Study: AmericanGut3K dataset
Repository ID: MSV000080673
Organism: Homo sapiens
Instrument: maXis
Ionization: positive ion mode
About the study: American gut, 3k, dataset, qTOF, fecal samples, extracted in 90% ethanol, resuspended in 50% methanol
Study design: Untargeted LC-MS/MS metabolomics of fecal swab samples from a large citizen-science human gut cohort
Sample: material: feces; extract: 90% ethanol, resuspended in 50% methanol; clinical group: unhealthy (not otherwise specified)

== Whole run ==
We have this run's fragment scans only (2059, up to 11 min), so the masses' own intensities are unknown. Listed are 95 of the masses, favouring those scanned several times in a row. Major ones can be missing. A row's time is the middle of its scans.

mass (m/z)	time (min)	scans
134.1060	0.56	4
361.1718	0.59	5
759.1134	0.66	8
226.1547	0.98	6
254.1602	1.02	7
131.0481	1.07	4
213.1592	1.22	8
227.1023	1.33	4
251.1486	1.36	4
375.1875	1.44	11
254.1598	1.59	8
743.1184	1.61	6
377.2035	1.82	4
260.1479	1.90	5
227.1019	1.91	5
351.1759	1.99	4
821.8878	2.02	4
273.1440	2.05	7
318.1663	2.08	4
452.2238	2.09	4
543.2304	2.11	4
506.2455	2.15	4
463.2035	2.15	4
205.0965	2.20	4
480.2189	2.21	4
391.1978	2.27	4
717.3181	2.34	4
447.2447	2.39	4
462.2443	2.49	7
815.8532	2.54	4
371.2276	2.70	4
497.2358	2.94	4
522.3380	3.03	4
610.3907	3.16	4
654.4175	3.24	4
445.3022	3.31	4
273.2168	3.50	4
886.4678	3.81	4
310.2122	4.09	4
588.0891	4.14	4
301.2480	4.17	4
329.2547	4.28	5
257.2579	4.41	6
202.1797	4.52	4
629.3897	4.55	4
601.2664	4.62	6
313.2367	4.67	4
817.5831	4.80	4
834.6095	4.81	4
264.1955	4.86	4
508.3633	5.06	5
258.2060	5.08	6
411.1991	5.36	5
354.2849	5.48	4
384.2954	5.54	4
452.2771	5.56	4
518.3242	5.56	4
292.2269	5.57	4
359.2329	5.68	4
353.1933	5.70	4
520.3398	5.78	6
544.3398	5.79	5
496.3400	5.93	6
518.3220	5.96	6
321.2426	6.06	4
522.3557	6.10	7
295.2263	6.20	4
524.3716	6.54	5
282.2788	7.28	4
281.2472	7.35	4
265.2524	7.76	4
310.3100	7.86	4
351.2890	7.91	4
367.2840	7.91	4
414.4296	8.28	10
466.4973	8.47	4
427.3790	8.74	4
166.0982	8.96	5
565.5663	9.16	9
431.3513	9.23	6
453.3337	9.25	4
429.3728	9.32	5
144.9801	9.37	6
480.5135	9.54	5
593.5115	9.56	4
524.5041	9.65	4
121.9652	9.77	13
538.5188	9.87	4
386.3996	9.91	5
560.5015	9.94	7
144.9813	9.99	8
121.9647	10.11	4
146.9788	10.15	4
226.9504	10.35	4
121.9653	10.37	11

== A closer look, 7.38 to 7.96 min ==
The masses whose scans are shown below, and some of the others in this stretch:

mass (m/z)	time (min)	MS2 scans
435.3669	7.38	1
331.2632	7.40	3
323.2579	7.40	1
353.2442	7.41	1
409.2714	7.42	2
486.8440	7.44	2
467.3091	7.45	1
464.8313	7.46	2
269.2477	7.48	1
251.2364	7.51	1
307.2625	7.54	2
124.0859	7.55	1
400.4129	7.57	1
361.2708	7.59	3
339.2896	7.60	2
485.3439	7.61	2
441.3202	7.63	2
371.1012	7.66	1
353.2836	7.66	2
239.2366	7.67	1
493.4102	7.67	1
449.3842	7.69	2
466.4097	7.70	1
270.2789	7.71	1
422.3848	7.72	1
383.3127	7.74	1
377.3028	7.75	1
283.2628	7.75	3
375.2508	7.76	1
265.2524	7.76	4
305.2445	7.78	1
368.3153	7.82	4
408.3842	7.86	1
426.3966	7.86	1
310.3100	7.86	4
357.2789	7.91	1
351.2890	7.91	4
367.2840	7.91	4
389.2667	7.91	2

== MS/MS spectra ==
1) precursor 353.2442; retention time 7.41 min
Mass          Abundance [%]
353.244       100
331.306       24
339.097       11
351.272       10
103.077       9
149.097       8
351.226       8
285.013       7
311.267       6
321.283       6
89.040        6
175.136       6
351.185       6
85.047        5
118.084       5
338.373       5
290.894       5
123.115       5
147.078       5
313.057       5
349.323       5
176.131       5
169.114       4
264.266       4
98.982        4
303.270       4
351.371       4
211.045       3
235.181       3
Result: Ion formula C22H34NaO2+; adduct and structure open. Another ion of the same compound would help confirm this.

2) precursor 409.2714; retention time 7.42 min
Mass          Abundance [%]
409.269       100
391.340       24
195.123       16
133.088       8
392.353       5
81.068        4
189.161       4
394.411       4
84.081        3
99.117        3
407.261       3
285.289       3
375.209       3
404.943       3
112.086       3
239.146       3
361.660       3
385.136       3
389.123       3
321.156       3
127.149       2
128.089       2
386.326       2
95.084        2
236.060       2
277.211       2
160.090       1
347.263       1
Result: Fragments with one fitting formula: 112.086 C5H10N3+, 99.117 C7H15+, 95.084 C7H11+. No confident formula. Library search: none.

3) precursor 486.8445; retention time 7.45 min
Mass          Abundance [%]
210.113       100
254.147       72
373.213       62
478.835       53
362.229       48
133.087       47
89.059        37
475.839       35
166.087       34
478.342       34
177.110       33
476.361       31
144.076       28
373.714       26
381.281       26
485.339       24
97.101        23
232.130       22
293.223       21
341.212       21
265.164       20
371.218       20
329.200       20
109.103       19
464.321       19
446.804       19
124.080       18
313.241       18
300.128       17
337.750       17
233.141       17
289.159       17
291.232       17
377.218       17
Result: Fragments with one fitting formula: 144.076 C5H10N3O2+, 97.101 C7H13+, 89.059 C4H9O2+. Possible markers: 89.059 (polyethylene glycol unit). No confident formula. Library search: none.

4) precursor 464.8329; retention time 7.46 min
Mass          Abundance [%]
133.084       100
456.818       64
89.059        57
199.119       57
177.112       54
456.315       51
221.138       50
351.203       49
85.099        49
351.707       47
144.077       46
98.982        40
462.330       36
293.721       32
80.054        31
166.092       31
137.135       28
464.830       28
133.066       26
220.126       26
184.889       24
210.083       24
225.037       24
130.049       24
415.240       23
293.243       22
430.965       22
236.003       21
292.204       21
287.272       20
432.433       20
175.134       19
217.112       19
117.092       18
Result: Fragments with one fitting formula: 130.049 C5H8NO3+, 89.059 C4H9O2+. Possible markers: 89.059 (polyethylene glycol unit). No confident formula. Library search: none.

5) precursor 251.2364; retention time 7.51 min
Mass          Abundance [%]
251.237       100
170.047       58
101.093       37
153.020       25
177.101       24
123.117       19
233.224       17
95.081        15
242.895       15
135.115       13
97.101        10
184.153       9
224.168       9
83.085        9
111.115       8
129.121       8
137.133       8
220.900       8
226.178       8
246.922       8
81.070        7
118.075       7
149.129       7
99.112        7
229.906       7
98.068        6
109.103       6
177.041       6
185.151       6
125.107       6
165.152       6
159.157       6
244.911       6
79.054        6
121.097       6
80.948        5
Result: Tentative composition C17H31O+. Some main peaks are unassigned, so the spectrum may be mixed.

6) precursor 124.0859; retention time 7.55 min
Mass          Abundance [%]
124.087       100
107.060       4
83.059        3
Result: Ion formula C6H10N3+; adduct and structure open. Confidence 0.99.
Peak formulas, by exact mass: 83.059 C4H7N2+ (C2H3N lost) | 107.060 C6H7N2+ (NH3 lost) | 124.087 precursor

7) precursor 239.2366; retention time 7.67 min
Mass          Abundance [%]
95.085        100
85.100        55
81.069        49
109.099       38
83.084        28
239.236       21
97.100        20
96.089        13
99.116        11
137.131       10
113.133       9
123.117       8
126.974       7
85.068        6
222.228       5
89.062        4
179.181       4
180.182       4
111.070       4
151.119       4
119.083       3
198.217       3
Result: Ion formula C16H31O+; adduct and structure open. Confidence 1.00.
Peak formulas, by exact mass: 81.069 C6H9+ | 83.084 C6H11+ | 85.100 C6H13+ | 95.085 C7H11+ | 97.100 C7H13+ | 99.116 C7H15+ | 123.117 C9H15+ | 137.131 C10H17+ | 239.236 precursor

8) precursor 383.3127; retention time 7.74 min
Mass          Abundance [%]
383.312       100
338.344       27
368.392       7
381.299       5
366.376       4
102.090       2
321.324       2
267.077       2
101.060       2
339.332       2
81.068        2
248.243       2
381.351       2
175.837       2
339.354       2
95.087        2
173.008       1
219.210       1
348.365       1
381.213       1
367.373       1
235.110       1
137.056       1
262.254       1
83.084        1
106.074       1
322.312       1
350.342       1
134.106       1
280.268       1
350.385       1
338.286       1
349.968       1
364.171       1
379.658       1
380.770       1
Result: Tentative composition C21H44NaO4+. Another ion of the same compound would help confirm this.

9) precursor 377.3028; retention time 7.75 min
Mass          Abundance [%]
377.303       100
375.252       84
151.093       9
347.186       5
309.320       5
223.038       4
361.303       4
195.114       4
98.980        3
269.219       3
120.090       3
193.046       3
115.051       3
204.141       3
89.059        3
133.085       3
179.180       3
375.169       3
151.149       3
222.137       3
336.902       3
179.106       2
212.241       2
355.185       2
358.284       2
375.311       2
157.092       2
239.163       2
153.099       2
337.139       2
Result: Tentative composition C24H41O3+. A better scan would help confirm this.

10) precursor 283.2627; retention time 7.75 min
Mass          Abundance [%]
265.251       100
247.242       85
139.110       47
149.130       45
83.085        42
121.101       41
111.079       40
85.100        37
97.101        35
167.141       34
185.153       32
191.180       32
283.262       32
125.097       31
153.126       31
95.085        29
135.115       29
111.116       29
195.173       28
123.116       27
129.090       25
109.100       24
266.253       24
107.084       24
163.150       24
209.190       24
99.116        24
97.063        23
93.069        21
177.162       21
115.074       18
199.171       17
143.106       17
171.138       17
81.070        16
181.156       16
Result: Ion formula C18H35O2+; adduct and structure open. Confidence 1.00.
Peak formulas, by exact mass: 81.070 C6H9+ | 83.085 C6H11+ | 85.100 C6H13+ | 93.069 C7H9+ | 95.085 C7H11+ | 97.101 C7H13+ | 99.116 C7H15+ | 109.100 C8H13+ | 111.079 C7H11O+ | 111.116 C8H15+ | 115.074 C6H11O2+ | 121.101 C9H13+ | 123.116 C9H15+ | 129.090 C7H13O2+ | 135.115 C10H15+ | 139.110 C9H15O+ | 143.106 C8H15O2+ | 153.126 C10H17O+ | 171.138 C10H19O2+ | 185.153 C11H21O2+ (C7H14 lost) | 195.173 C13H23O+ (C5H12O lost) | 265.251 C18H33O+ (H2O lost) | 283.262 precursor

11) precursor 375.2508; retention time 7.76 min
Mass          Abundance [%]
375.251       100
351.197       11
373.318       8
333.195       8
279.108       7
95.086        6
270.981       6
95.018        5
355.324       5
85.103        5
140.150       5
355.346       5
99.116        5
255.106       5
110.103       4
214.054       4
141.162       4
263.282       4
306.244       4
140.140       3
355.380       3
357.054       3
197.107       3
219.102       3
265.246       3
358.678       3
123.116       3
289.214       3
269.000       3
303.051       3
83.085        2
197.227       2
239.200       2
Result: Fragments with one fitting formula: 123.116 C9H15+, 99.116 C7H15+, 83.085 C6H11+. No confident formula. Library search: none.

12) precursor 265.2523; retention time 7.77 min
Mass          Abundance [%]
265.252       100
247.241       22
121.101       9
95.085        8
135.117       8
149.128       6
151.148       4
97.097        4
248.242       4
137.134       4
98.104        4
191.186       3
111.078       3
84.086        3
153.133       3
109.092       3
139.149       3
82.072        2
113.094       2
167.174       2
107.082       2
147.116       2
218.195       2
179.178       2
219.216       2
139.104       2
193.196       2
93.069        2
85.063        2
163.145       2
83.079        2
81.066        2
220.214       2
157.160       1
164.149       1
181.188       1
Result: Ion formula C18H33O+; adduct and structure open.

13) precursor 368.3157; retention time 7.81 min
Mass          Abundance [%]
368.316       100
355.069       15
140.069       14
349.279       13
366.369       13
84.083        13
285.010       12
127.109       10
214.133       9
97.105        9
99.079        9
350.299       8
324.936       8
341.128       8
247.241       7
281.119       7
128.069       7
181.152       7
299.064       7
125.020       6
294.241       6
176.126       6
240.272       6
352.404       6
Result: Tentative composition C22H42NO3+.

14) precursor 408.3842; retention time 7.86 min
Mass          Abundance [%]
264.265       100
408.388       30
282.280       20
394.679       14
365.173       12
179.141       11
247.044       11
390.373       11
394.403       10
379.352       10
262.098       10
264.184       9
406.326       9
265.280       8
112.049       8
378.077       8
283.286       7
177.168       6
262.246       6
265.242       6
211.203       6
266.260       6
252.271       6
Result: Ion formula C26H50NO2+; adduct and structure open. A better scan would help confirm this. Some main peaks are unassigned, so the spectrum may be mixed.

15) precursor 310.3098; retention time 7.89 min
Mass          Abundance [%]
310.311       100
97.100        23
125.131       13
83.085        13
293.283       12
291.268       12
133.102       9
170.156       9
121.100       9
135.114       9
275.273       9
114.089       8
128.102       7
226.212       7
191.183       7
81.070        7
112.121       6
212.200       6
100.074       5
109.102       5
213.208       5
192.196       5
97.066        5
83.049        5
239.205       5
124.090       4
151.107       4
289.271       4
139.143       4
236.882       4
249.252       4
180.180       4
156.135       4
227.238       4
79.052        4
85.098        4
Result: Losses from the precursor: H2O + NH3 to 275.273. Fragments with one fitting formula: 125.131 C9H17+, 83.085 C6H11+, 83.049 C5H7O+, 81.070 C6H9+. No confident formula. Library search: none.

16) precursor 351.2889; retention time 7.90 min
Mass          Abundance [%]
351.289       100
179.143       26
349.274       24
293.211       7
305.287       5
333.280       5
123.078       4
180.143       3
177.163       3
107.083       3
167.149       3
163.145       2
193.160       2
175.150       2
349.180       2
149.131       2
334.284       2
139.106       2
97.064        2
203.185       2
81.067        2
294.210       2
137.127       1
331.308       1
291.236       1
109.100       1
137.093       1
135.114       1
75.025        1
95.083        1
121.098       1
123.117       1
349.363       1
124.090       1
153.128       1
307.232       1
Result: Tentative composition C22H39O3+.

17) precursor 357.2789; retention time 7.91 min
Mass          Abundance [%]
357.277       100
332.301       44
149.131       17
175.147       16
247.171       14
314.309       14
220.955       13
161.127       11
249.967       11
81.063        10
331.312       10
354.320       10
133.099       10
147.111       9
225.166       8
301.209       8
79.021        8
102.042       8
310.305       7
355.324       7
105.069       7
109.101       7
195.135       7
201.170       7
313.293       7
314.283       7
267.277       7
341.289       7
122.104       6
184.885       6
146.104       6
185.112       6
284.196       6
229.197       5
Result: Ion formula C24H37O2+; adduct and structure open. A better scan would help confirm this.

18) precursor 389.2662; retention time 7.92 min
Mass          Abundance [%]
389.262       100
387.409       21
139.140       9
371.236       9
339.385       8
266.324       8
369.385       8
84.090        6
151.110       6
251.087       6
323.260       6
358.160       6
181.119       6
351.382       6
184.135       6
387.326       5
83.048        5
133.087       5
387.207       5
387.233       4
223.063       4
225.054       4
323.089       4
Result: Ion formula C22H38NaO4+; adduct and structure open. Another ion of the same compound would help confirm this.

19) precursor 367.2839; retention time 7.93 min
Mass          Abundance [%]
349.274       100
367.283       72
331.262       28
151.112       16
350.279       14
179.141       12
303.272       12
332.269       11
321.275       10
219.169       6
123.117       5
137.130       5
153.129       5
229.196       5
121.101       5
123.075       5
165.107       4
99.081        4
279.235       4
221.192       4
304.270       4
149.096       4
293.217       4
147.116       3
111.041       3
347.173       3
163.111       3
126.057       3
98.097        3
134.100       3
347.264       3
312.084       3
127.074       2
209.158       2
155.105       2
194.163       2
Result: Likely formula C22H38O4 ([M+H]+, ion C22H39O4+).

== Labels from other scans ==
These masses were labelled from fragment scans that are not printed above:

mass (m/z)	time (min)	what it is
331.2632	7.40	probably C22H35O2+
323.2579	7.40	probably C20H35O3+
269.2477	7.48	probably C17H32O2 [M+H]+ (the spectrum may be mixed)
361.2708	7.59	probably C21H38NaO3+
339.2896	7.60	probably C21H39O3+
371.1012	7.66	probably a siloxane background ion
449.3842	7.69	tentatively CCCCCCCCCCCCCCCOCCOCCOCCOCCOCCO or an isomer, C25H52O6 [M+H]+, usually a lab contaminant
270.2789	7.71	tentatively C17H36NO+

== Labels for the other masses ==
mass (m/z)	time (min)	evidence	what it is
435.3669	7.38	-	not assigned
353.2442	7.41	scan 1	probably C22H34NaO2+
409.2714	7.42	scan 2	not assigned
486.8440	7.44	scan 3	not assigned
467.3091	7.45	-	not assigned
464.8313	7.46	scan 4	not assigned
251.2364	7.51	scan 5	tentatively C17H31O+ (the spectrum may be mixed)
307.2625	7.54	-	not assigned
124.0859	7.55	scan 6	C6H10N3+
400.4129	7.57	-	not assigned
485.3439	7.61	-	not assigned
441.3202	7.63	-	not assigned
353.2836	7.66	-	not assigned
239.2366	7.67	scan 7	C16H31O+
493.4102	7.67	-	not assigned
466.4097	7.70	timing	probably [M+NH4]+ of the molecule that gives 449.3842 (tentatively CCCCCCCCCCCCCCCOCCOCCOCCOCCOCCO or an isomer), usually a lab contaminant
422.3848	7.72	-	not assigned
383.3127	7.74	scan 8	tentatively C21H44NaO4+
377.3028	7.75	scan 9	tentatively C24H41O3+
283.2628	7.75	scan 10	C18H35O2+
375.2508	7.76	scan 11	not assigned
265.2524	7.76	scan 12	probably C18H33O+
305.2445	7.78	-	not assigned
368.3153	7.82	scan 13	tentatively C22H42NO3+
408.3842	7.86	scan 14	probably C26H50NO2+ (the spectrum may be mixed)
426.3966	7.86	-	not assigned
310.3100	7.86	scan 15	not assigned
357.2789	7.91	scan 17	probably C24H37O2+
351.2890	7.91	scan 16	tentatively C22H39O3+
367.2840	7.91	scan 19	probably C22H38O4 [M+H]+
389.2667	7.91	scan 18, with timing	probably [M+Na]+ of the molecule that gives 367.2840 (C22H38O4)

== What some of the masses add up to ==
- At 7.69 min, 2 masses probably come from one molecule, tentatively CCCCCCCCCCCCCCCOCCOCCOCCOCCOCCO or an isomer (C25H52O6), usually a lab contaminant: 449.3842 [M+H]+ and 466.4097 [M+NH4]+.
- At 7.91 min, 2 masses probably come from one molecule, C22H38O4: 367.2840 [M+H]+ and 389.2667 [M+Na]+.